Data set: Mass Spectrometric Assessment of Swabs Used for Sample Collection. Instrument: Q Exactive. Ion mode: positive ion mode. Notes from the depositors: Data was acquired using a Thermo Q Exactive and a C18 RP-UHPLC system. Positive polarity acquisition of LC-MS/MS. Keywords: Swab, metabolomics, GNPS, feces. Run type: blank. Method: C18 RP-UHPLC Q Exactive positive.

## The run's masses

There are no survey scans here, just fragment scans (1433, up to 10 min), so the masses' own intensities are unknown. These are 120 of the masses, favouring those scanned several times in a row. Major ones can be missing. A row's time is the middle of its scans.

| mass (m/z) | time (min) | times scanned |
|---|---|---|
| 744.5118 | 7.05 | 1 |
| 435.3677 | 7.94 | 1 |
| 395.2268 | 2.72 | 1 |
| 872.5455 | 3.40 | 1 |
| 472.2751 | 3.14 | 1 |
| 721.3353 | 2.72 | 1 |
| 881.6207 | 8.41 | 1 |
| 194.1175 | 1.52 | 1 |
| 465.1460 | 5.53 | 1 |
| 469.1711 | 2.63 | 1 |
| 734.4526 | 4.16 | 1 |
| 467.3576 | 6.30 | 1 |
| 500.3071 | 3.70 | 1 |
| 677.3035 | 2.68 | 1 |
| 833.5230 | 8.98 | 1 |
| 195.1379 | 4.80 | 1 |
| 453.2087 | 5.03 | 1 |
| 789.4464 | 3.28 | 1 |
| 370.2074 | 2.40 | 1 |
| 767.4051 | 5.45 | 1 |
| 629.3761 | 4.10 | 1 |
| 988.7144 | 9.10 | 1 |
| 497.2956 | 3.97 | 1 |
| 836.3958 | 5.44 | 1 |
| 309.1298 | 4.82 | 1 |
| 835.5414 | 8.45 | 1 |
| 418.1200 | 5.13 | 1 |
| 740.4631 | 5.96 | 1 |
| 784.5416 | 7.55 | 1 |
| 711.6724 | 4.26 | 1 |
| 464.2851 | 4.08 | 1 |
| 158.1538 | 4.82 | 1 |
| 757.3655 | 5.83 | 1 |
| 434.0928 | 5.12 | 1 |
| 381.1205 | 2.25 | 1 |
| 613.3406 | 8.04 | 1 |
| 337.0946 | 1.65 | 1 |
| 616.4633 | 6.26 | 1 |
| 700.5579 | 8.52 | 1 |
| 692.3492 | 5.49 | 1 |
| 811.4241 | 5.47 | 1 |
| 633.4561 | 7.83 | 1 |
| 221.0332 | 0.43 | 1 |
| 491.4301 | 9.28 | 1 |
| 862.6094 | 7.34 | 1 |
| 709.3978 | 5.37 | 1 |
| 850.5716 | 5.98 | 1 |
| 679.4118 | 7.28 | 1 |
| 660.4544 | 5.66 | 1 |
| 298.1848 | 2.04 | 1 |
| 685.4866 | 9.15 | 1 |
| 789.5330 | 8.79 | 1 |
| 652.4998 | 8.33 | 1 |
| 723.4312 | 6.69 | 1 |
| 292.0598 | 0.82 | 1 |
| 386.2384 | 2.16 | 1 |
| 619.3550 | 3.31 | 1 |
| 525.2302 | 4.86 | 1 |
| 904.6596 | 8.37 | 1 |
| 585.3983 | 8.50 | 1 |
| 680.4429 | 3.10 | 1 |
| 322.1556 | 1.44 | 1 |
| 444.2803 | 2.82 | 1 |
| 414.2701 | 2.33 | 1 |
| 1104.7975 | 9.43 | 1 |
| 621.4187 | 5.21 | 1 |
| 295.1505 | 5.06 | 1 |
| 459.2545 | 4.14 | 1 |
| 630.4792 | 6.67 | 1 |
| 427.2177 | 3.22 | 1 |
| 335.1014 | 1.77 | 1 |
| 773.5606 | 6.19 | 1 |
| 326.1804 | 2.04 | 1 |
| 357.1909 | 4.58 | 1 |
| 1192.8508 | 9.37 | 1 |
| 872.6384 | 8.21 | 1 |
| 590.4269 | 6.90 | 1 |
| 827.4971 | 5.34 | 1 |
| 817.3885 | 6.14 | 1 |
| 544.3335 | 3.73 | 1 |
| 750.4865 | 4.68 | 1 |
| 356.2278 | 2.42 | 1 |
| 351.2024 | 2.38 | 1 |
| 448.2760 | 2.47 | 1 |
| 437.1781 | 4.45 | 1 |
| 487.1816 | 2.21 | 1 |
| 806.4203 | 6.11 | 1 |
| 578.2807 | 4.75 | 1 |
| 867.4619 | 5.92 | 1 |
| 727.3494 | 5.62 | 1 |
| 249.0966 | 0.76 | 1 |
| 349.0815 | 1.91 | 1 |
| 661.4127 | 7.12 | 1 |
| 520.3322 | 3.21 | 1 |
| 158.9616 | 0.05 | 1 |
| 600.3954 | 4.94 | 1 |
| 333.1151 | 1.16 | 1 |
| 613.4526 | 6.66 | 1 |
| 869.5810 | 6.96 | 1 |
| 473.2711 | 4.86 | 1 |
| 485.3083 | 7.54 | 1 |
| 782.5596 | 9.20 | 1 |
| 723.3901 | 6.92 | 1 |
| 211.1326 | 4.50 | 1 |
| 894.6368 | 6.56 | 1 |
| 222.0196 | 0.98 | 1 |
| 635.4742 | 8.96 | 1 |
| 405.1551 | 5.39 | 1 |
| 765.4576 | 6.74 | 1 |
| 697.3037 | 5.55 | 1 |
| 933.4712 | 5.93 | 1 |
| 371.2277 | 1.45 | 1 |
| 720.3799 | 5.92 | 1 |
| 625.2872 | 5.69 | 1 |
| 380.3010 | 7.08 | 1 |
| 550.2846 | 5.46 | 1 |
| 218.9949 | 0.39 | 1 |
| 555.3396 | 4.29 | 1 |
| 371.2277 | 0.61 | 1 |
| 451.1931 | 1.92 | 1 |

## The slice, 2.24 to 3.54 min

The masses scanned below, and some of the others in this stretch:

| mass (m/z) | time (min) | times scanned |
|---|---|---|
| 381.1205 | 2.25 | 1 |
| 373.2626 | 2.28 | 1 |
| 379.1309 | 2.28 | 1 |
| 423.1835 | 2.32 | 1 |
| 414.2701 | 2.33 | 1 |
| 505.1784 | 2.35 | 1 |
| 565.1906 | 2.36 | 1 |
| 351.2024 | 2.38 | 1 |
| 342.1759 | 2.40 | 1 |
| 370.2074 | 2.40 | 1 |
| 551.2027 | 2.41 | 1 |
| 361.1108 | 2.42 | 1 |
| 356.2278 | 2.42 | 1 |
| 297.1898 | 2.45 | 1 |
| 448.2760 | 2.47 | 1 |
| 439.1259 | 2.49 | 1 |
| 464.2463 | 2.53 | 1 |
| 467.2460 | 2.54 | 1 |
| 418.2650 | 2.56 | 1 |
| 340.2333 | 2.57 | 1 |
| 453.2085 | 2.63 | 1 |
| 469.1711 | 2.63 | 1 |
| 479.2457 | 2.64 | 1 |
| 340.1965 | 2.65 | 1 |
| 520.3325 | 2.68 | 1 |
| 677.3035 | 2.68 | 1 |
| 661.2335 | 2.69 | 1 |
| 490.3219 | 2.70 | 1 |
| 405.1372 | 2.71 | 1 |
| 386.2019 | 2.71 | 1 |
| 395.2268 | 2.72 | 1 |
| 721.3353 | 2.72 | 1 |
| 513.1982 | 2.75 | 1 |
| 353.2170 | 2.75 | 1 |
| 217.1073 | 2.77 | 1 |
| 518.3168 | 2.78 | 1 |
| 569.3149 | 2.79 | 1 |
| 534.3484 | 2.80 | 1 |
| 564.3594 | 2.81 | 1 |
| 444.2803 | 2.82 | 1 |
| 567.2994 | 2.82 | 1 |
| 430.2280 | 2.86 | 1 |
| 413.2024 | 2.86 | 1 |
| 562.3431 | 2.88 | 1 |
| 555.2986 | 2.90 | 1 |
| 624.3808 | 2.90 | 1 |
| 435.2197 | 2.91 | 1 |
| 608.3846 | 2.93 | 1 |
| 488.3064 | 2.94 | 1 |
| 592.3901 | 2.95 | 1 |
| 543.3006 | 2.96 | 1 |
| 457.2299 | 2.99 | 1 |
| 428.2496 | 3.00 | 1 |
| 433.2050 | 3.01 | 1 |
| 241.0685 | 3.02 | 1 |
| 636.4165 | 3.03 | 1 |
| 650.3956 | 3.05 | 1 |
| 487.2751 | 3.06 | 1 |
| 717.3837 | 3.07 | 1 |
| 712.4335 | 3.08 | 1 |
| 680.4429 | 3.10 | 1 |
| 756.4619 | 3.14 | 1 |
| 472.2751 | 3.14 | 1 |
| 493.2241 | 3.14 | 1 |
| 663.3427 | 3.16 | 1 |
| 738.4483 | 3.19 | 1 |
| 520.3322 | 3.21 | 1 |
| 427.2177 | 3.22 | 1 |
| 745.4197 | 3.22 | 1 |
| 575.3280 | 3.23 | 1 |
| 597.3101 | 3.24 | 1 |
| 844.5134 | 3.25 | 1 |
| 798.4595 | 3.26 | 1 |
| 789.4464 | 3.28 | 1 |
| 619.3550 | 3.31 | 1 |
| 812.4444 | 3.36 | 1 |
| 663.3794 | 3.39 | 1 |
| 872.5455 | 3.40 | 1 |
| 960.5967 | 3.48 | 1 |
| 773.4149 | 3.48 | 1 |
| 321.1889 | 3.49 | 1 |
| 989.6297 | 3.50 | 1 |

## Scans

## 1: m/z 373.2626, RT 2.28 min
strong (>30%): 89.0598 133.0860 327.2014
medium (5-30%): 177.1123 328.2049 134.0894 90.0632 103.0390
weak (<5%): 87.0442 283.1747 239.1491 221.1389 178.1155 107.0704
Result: Small ions: 103.0390 C4H7O3+, 89.0598 C4H9O2+. Often a marker: 89.0598 (polyethylene glycol unit); isomers are possible.

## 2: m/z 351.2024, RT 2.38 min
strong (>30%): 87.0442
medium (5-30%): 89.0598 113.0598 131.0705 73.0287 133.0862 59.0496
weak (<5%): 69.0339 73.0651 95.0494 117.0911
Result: C16H31O8+; most likely C16H30O8 as [M+H]+. No structure assigned.
Peaks: 59.0496 C3H7O+; 69.0339 C4H5O+; 73.0287 C3H5O2+; 73.0651 C4H9O+; 87.0442 C4H7O2+; 89.0598 C4H9O2+; 95.0494 C6H7O+; 113.0598 C6H9O2+; 131.0705 C6H11O3+

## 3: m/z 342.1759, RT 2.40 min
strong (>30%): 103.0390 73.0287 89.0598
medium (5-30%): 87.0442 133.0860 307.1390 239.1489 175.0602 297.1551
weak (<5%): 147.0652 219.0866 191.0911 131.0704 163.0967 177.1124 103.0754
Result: C13H28NO9+; most likely C13H24O9 as [M+NH4]+. No structure assigned.
Peaks: 73.0287 C3H5O2+; 87.0442 C4H7O2+; 89.0598 C4H9O2+; 103.0390 C4H7O3+; 131.0704 C6H11O3+; 147.0652 C6H11O4+; 175.0602 C7H11O5+; 191.0911 C8H15O5+; 239.1489 C10H23O6+; 297.1551 C12H25O8+ (loss of CH3NO); 307.1390 C13H23O8+ (loss of H2O + NH3)
Chance of each structure for C13H24O9 [M+NH4]+: O=COCCOCCOCCOCCOCCOCC(=O)O (in silico) 0.09; O=COC(=O)COCCOCCOCCOCCOCCO (in silico) 0.06; other 0.85

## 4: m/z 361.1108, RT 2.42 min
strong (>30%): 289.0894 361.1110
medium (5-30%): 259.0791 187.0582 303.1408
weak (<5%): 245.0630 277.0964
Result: Formula candidates: C13H22NaO10+ 0.66; C19H21O5S+ 0.23. The first would be C13H22O10 as [M+Na]+. If C13H22NaO10+: peaks explained: 289.0894 C10H18NaO8+, 259.0791 C9H16NaO7+, 245.0630 C8H14NaO7+, 187.0582 C6H12NaO5+.

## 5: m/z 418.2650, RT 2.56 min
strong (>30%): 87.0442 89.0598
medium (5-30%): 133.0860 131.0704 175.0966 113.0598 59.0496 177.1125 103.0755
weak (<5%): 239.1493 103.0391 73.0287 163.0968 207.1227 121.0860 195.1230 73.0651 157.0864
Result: C17H40NO10+; most likely C17H36O10 as [M+NH4]+. No structure assigned.
Peaks: 59.0496 C3H7O+; 87.0442 C4H7O2+; 89.0598 C4H9O2+; 103.0755 C5H11O2+; 113.0598 C6H9O2+; 131.0704 C6H11O3+; 175.0966 C8H15O4+; 239.1493 C10H23O6+

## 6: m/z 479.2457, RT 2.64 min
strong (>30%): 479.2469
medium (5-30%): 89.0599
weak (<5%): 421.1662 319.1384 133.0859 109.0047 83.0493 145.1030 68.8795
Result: C20H40NaO11+; most likely C20H40O11 as [M+Na]+. No structure assigned. This ion alone may not settle the call.
Peaks: 83.0493 C5H7O+; 89.0599 C4H9O2+; 479.2469 precursor

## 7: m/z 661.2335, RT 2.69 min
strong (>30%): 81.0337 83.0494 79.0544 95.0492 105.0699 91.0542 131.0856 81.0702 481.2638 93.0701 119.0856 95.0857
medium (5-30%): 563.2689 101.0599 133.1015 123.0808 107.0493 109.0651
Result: C29H41O17+ fits the precursor's mass; [M+H]+ of C29H40O17. Structure not assigned.
Peaks: 79.0544 C6H7+; 81.0337 C5H5O+; 81.0702 C6H9+; 83.0494 C5H7O+; 91.0542 C7H7+; 93.0701 C7H9+; 95.0492 C6H7O+; 95.0857 C7H11+; 101.0599 C5H9O2+; 105.0699 C8H9+; 107.0493 C7H7O+; 109.0651 C7H9O+; 119.0856 C9H11+; 123.0808 C8H11O+; 131.0856 C10H11+

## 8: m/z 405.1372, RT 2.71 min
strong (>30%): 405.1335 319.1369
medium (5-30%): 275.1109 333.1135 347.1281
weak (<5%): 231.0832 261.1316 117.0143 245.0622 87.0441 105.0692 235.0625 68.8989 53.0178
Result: Neutral losses: C3H2O3 to 319.1369. Small ions: 87.0441 C4H7O2+.

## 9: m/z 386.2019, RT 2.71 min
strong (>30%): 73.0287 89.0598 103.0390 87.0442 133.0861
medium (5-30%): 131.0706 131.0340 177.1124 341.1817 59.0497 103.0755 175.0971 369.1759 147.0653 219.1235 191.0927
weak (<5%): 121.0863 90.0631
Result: C15H32NO10+; most likely C15H28O10 as [M+NH4]+. No structure assigned.
Peaks: 59.0497 C3H7O+; 73.0287 C3H5O2+; 87.0442 C4H7O2+; 89.0598 C4H9O2+; 103.0390 C4H7O3+; 103.0755 C5H11O2+; 131.0340 C5H7O4+; 131.0706 C6H11O3+; 147.0653 C6H11O4+; 175.0971 C8H15O4+; 219.1235 C10H19O5+; 341.1817 C14H29O9+ (loss of CH3NO); 369.1759 C15H29O10+ (loss of NH3)

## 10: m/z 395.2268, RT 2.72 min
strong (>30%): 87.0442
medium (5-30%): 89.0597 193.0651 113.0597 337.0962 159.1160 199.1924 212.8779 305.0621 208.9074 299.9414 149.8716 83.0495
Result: C18H35O9+; most likely C18H34O9 as [M+H]+. No structure assigned.
Peaks: 83.0495 C5H7O+; 87.0442 C4H7O2+; 89.0597 C4H9O2+; 113.0597 C6H9O2+; 193.0651 C14H9O+
Chance of each structure for C18H34O9 [M+H]+: C=COCCOCCOCCOCCOCCOCCOCCOC(C)=O 0.17; C=COCCOCCOCCOCCOCCOCCOCCC(=O)OC 0.05; C#COCCOCCOCCOCCOCCOCCOCCOCCO 0.04; CC(=O)OCCOCCOCCOCCOCCOCC1COC(C)(C)O1 (in silico) 0.03; other 0.71

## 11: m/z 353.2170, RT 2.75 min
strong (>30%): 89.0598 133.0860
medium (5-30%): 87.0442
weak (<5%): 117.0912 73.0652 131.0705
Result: Ion formula C16H33O8+; adduct and structure open.
Peaks: 87.0442 C4H7O2+; 89.0598 C4H9O2+; 117.0912 C6H13O2+
Chance of each structure: Octaethylene glycol, OCCOCCOCCOCCOCCOCCOCCOCCO as [M+H-H2O]+ 0.40; 1,4,7,10,13,16,19,22-octaoxacyclotetracosane, C1COCCOCCOCCOCCOCCOCCOCCO1 as [M+H]+ 0.39; other 0.21

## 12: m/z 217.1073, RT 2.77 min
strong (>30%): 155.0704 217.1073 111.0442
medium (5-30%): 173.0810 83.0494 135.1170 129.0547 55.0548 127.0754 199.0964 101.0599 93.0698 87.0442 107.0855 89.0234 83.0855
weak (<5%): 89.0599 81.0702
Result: Ion formula C10H17O5+; adduct and structure open.
Peaks: 55.0548 C4H7+; 83.0494 C5H7O+; 83.0855 C6H11+; 87.0442 C4H7O2+; 89.0234 C3H5O3+; 89.0599 C4H9O2+; 93.0698 C7H9+; 101.0599 C5H9O2+; 107.0855 C8H11+; 111.0442 C6H7O2+; 127.0754 C7H11O2+ (loss of C3H6O3); 129.0547 C6H9O3+ (loss of C4H8O2); 155.0704 C8H11O3+ (loss of C2H6O2); 173.0810 C8H13O4+ (loss of C2H4O); 199.0964 C10H15O4+ (loss of H2O); 217.1073 precursor

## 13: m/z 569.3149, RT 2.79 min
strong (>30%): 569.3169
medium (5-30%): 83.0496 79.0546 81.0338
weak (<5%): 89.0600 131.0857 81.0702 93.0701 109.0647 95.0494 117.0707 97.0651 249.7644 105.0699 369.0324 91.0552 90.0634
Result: dodecaethylene glycol, OCCOCCOCCOCCOCCOCCOCCOCCOCCOCCOCCOCCO; C24H50O13, [M+Na]+. No standard was run. Likely class: Organooxygen compounds. This ion alone may not settle the call.
Peaks: 79.0546 C6H7+; 81.0338 C5H5O+; 81.0702 C6H9+; 83.0496 C5H7O+; 89.0600 C4H9O2+ (*CCOCCO); 91.0552 C7H7+; 93.0701 C7H9+; 95.0494 C6H7O+; 97.0651 C6H9O+; 105.0699 C8H9+; 109.0647 C7H9O+; 117.0707 C9H9+; 131.0857 C10H11+; 569.3169 precursor

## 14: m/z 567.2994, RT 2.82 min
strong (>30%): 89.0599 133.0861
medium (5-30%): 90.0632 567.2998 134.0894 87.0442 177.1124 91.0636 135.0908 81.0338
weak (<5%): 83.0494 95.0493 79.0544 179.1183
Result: C24H48NaO13+; most likely C24H48O13 as [M+Na]+. No structure assigned. Likely class: Carboxylic acids and derivatives. This ion alone may not settle the call.
Peaks: 81.0338 C5H5O+; 83.0494 C5H7O+; 87.0442 C4H7O2+; 89.0599 C4H9O2+; 567.2998 precursor

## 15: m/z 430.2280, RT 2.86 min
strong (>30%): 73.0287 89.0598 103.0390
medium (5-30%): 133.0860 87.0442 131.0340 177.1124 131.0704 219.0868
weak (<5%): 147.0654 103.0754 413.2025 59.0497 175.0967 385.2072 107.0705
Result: C17H36NO11+; most likely C17H32O11 as [M+NH4]+. No structure assigned. Likely class: Carboxylic acids and derivatives.
Peaks: 73.0287 C3H5O2+; 87.0442 C4H7O2+; 89.0598 C4H9O2+; 103.0390 C4H7O3+; 131.0340 C5H7O4+; 131.0704 C6H11O3+; 147.0654 C6H11O4+; 219.0868 C9H15O6+
Chance of each structure for C17H32O11 [M+NH4]+: O=COCCOCCOCCOCCOCCOCCOCCOCC(=O)O (in silico) 0.09; COC(=O)COCCOCCOCCOCCOCCOCCOCC(=O)O 0.04; other 0.87

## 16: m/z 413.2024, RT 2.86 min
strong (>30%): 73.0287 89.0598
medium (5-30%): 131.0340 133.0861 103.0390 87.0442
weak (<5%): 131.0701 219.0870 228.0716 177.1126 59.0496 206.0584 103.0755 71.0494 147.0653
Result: Elutes with scan 15, and the two masses fit one molecule, C17H32O11, as [M+NH4]+ there and [M+H]+ here. So this ion is probably C17H33O11+.
Peaks: 73.0287 C3H5O2+; 87.0442 C4H7O2+; 89.0598 C4H9O2+; 103.0390 C4H7O3+; 131.0340 C5H7O4+

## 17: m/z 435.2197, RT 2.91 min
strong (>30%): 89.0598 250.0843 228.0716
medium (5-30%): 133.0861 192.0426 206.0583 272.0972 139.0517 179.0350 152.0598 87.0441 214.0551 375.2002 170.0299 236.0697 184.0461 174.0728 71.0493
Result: Neutral losses: C2H4O2 to 375.2002. Small ions: 89.0598 C4H9O2+, 87.0441 C4H7O2+, 71.0493 C4H7O+. Often a marker: 89.0598 (polyethylene glycol unit); isomers are possible.

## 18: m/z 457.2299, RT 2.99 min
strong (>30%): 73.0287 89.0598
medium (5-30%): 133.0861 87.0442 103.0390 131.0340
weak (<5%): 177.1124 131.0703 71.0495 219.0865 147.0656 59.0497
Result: Small ions: 103.0390 C4H7O3+, 89.0598 C4H9O2+, 87.0442 C4H7O2+, 73.0287 C3H5O2+. Often a marker: 89.0598 (polyethylene glycol unit); isomers are possible.

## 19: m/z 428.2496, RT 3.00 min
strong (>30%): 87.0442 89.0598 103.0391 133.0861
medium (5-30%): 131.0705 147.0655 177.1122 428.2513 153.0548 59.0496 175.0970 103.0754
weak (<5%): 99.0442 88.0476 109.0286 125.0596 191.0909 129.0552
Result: C18H38NO10+; most likely C18H34O10 as [M+NH4]+. No structure assigned.
Peaks: 59.0496 C3H7O+; 87.0442 C4H7O2+; 89.0598 C4H9O2+; 103.0391 C4H7O3+; 103.0754 C5H11O2+; 131.0705 C6H11O3+; 147.0655 C6H11O4+; 153.0548 C8H9O3+; 175.0970 C8H15O4+; 428.2513 precursor
Chance of each structure for C18H34O10 [M+NH4]+: O=C1COCCOCCOCCOCCOCCOCCOCCOCCO1 (in silico) 0.19; other 0.81

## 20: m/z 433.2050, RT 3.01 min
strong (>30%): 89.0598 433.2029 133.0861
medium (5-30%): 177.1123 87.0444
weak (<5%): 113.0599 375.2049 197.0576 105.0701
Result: Comes out with scan 19, and the two masses fit one molecule, C18H34O10, as [M+NH4]+ there and [M+Na]+ here. So this ion is probably C18H34NaO10+.
Peaks: 87.0444 C4H7O2+; 89.0598 C4H9O2+; 113.0599 C6H9O2+; 433.2029 precursor

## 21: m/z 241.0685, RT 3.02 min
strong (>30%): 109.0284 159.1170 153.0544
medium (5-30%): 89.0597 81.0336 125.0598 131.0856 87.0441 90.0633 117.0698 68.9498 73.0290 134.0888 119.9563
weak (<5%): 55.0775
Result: Small ions: 125.0598 C7H9O2+, 117.0698 C9H9+, 89.0597 C4H9O2+, 87.0441 C4H7O2+, 81.0336 C5H5O+, 73.0290 C3H5O2+. Often a marker: 89.0597 (polyethylene glycol unit); isomers are possible.

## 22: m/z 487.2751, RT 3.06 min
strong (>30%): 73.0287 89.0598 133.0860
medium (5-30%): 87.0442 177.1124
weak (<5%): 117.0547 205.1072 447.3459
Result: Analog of undecaethylene glycol (OCCOCCOCCOCCOCCOCCOCCOCCOCCOCCOCCO); mass difference -16.0313, -CH4. That gives C21H42O12 ([M+H]+). The link is tentative.
Peaks: 73.0287 C3H5O2+; 87.0442 C4H7O2+; 89.0598 C4H9O2+; 117.0547 C5H9O3+; 205.1072 C9H17O5+

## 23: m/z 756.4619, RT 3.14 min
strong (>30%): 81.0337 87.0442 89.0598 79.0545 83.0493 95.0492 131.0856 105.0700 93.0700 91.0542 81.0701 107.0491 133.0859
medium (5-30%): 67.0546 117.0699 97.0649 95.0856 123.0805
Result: Small ions: 131.0856 C10H11+, 123.0805 C8H11O+, 117.0699 C9H9+, 107.0491 C7H7O+, 105.0700 C8H9+, 97.0649 C6H9O+, 95.0856 C7H11+, 95.0492 C6H7O+, 93.0700 C7H9+, 91.0542 C7H7+, 89.0598 C4H9O2+, 87.0442 C4H7O2+, 83.0493 C5H7O+, 81.0701 C6H9+, 81.0337 C5H5O+, 79.0545 C6H7+, 67.0546 C5H7+. Often a marker: 91.0542 (benzyl or tropylium), 89.0598 (polyethylene glycol unit); isomers are possible.

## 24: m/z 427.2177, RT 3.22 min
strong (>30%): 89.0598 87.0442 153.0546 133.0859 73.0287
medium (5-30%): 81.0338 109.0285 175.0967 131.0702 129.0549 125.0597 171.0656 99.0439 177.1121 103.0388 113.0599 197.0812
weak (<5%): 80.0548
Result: Best ion formula, uncertain: C18H35O11+.
Peaks: 73.0287 C3H5O2+; 81.0338 C5H5O+; 87.0442 C4H7O2+; 89.0598 C4H9O2+; 99.0439 C5H7O2+; 103.0388 C4H7O3+; 109.0285 C6H5O2+; 113.0599 C6H9O2+; 125.0597 C7H9O2+; 129.0549 C6H9O3+; 131.0702 C6H11O3+; 153.0546 C8H9O3+; 171.0656 C8H11O4+; 175.0967 C8H15O4+; 197.0812 C10H13O4+
Chance of each structure for C18H34O11 [M+H]+: O=C(O)CCOCCOCCOCCOCCOCCOCCOCCC(=O)O 0.29; COC(=O)COCCOCCOCCOCCOCCOCCOCC(=O)OC 0.04; other 0.67

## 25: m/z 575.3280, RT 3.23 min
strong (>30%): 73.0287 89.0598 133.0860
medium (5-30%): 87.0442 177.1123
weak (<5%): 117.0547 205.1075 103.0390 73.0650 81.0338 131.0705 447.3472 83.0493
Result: Ion formula C25H51O14+; adduct and structure open. Likely class: Carboxylic acids and derivatives.
Peaks: 73.0287 C3H5O2+; 87.0442 C4H7O2+; 89.0598 C4H9O2+

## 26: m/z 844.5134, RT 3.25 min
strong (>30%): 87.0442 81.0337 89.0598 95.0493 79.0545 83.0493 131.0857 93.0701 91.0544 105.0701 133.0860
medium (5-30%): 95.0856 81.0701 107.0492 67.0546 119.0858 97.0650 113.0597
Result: Small ions: 131.0857 C10H11+, 119.0858 C9H11+, 113.0597 C6H9O2+, 107.0492 C7H7O+, 105.0701 C8H9+, 97.0650 C6H9O+, 95.0856 C7H11+, 95.0493 C6H7O+, 93.0701 C7H9+, 91.0544 C7H7+, 89.0598 C4H9O2+, 87.0442 C4H7O2+, 83.0493 C5H7O+, 81.0701 C6H9+, 81.0337 C5H5O+, 79.0545 C6H7+, 67.0546 C5H7+. Often a marker: 91.0544 (benzyl or tropylium), 89.0598 (polyethylene glycol unit); isomers are possible.

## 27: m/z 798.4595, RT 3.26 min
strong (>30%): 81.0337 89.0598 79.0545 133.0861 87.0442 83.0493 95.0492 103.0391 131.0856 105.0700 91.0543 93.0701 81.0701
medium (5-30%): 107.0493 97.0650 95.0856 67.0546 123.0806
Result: Best ion formula, uncertain: C41H68NO14+.
Peaks: 67.0546 C5H7+; 79.0545 C6H7+; 81.0337 C5H5O+; 81.0701 C6H9+; 83.0493 C5H7O+; 87.0442 C4H7O2+; 89.0598 C4H9O2+; 91.0543 C7H7+; 93.0701 C7H9+; 95.0492 C6H7O+; 95.0856 C7H11+; 97.0650 C6H9O+; 103.0391 C4H7O3+; 105.0700 C8H9+; 107.0493 C7H7O+; 123.0806 C8H11O+; 131.0856 C10H11+

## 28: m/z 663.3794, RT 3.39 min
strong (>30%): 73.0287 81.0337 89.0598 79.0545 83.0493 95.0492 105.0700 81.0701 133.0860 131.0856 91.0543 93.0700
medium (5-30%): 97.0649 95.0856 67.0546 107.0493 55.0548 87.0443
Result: Small ions: 131.0856 C10H11+, 107.0493 C7H7O+, 105.0700 C8H9+, 97.0649 C6H9O+, 95.0856 C7H11+, 95.0492 C6H7O+, 93.0700 C7H9+, 91.0543 C7H7+, 89.0598 C4H9O2+, 87.0443 C4H7O2+, 83.0493 C5H7O+, 81.0701 C6H9+, 81.0337 C5H5O+, 79.0545 C6H7+, 73.0287 C3H5O2+, 67.0546 C5H7+, 55.0548 C4H7+. Often a marker: 91.0543 (benzyl or tropylium), 89.0598 (polyethylene glycol unit); isomers are possible. Formula candidates: C29H59O16+ 0.47.

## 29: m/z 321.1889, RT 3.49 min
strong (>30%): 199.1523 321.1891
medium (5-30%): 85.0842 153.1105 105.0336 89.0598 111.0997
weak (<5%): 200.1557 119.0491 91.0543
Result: Small ions: 89.0598 C4H9O2+. Formula candidates: C19H29O2S+ 0.29.

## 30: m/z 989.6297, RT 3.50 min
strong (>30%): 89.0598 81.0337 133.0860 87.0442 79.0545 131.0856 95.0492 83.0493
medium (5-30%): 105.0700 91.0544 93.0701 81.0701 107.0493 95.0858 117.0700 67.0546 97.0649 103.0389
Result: C54H89N2O14+; most likely C54H85NO14 as [M+NH4]+. No structure assigned. Likely class: Peptidomimetics.
Peaks: 67.0546 C5H7+; 79.0545 C6H7+; 81.0337 C5H5O+; 81.0701 C6H9+; 83.0493 C5H7O+; 87.0442 C4H7O2+; 91.0544 C7H7+; 93.0701 C7H9+; 95.0492 C6H7O+; 95.0858 C7H11+; 97.0649 C6H9O+; 103.0389 C4H7O3+; 105.0700 C8H9+; 107.0493 C7H7O+; 117.0700 C9H9+; 131.0856 C10H11+
Chance of each structure for C54H85NO14 [M+NH4]+: CCOC1CC2CCC(C)C(O)(O2)C(=O)C(=O)N2CCCCC2C(=O)OC(C(C)CC2CCC(OCCO)C(OC)C2)CC(=O)C(C)C=C(C)C(O)C(OC)C(=O)C(C)CC(C)C=CC=CC=C1C 0.38; COC1CC2CCC(C)C(O)(O2)C(=O)C(=O)N2CCCCC2C(=O)OC(C(C)CC2CCC(OCCO)C(OC)C2)CCC(C)(C=O)C=C(C)C(O)C(OC)C(=O)C(C)CC(C)C=CC=CC=C1C 0.05; COC1CC2CCC(C)C(O)(O2)C(=O)C(=O)N2CCCCC2C(=O)OC(C(C)CC2CCC(OC(C)=O)C(OC)C2)CC(OC)C(C)C=C(C)C(O)C(OC)C(=O)C(C)CC(C)C=CC=CC=C1C 0.05; other 0.52

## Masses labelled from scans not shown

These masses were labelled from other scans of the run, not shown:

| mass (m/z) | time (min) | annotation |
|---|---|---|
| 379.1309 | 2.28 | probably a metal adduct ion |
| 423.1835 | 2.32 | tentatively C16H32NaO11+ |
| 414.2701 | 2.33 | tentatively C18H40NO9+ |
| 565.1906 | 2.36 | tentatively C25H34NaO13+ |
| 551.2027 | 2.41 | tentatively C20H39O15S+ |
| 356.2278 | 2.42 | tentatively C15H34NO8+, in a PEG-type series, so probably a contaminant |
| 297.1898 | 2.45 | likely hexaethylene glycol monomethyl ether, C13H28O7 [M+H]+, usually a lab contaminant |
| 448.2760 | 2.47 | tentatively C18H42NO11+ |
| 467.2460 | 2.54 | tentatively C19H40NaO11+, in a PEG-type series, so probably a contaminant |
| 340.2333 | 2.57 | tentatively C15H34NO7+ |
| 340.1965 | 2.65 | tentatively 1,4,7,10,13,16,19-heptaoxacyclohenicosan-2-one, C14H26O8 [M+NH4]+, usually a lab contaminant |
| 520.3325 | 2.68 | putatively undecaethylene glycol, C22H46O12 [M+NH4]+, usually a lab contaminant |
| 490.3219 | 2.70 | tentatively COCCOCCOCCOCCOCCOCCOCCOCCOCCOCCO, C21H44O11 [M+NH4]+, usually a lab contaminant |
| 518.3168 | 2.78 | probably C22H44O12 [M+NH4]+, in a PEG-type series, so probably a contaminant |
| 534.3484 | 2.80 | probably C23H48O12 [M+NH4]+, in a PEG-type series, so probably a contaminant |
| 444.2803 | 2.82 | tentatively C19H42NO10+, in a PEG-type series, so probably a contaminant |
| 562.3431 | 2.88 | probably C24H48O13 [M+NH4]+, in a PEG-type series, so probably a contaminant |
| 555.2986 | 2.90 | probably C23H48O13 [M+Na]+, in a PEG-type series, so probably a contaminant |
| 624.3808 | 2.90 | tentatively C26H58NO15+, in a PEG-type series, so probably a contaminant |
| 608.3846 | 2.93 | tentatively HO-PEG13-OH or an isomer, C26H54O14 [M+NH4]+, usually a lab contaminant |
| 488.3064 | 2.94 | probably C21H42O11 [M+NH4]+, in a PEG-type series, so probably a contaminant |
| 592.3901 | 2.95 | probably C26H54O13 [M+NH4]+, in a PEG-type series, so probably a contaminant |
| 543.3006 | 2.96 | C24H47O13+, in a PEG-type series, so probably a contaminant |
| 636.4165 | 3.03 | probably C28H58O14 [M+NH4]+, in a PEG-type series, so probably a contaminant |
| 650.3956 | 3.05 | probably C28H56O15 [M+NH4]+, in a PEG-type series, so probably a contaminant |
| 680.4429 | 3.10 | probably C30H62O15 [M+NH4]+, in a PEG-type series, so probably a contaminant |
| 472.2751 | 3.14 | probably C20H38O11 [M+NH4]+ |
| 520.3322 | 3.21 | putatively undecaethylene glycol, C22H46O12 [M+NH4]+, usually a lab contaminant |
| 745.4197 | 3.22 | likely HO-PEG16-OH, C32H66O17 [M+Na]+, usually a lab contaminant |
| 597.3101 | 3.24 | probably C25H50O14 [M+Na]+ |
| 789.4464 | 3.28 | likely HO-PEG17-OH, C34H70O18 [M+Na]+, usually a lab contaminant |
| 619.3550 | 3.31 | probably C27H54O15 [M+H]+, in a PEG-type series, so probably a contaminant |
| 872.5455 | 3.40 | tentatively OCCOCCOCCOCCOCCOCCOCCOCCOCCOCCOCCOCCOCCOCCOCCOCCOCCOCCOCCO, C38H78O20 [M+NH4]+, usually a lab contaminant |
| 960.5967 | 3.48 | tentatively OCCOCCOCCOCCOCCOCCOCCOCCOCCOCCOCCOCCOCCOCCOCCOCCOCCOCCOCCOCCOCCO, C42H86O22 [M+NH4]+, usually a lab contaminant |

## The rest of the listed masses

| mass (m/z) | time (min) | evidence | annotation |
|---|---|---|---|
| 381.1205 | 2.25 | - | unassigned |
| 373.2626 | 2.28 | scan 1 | unassigned |
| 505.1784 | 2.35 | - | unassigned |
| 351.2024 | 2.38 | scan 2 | probably C16H30O8 [M+H]+ |
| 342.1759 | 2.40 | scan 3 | probably C13H24O9 [M+NH4]+ |
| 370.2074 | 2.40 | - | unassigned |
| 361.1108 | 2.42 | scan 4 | unassigned |
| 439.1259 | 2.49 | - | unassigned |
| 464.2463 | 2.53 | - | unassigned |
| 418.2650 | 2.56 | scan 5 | probably C17H36O10 [M+NH4]+ |
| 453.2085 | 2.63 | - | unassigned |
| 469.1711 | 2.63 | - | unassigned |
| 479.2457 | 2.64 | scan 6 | probably C20H40O11 [M+Na]+ |
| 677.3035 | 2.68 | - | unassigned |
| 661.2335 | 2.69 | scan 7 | probably C29H40O17 [M+H]+ |
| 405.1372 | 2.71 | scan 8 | unassigned |
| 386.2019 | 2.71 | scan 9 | probably C15H28O10 [M+NH4]+ |
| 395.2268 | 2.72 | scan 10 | probably C18H34O9 [M+H]+ |
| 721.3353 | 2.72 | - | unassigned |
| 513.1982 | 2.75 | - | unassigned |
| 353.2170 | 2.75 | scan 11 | C16H33O8+ |
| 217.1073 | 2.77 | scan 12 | C10H17O5+ |
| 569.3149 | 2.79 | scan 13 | likely dodecaethylene glycol, C24H50O13 [M+Na]+, usually a lab contaminant |
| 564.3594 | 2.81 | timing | probably [M+NH4]+ of the molecule that gives 569.3149 (likely dodecaethylene glycol), usually a lab contaminant |
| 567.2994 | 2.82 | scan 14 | probably C24H48O13 [M+Na]+ |
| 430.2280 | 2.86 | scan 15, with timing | probably [M+NH4]+ of the molecule that gives 413.2024 (C17H32O11) |
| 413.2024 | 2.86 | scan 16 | probably C17H32O11 [M+H]+ |
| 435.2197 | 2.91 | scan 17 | unassigned |
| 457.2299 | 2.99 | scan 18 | unassigned |
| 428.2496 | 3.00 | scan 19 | probably C18H34O10 [M+NH4]+ |
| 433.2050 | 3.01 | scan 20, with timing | probably [M+Na]+ of the molecule that gives 428.2496 (C18H34O10) |
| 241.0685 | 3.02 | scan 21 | unassigned |
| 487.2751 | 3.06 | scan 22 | probably C21H42O12 [M+H]+, in a PEG-type series, so probably a contaminant |
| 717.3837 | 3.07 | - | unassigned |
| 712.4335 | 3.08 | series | probably an ethoxylated polymer, in a series with steps of C2H4O |
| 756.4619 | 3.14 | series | probably an ethoxylated polymer, in a series with steps of C2H4O |
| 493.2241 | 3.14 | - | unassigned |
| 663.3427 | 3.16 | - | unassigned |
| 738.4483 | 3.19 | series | probably an ethoxylated polymer, in a series with steps of C2H4O |
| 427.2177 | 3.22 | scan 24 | tentatively C18H35O11+ |
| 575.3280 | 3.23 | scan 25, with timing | probably [M+H]+ of the molecule that gives 597.3101 (C25H50O14) |
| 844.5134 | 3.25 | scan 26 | unassigned |
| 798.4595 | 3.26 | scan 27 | tentatively C41H68NO14+ |
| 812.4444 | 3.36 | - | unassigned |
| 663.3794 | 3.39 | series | probably an ethoxylated polymer, in a series with steps of C2H4O |
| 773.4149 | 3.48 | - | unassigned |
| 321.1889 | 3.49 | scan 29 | unassigned |
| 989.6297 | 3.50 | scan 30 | probably C54H85NO14 [M+NH4]+ |

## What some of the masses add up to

- At 2.79 min, 2 masses probably come from one molecule, likely dodecaethylene glycol (C24H50O13), usually a lab contaminant: 569.3149 [M+Na]+ and 564.3594 [M+NH4]+.
- At 2.86 min, 2 masses probably come from one molecule, C17H32O11: 413.2024 [M+H]+ and 430.2280 [M+NH4]+.
- At 3.00 min, 2 masses probably come from one molecule, C18H34O10: 428.2496 [M+NH4]+ and 433.2050 [M+Na]+.
- At 3.24 min, 2 masses probably come from one molecule, C25H50O14: 597.3101 [M+Na]+ and 575.3280 [M+H]+.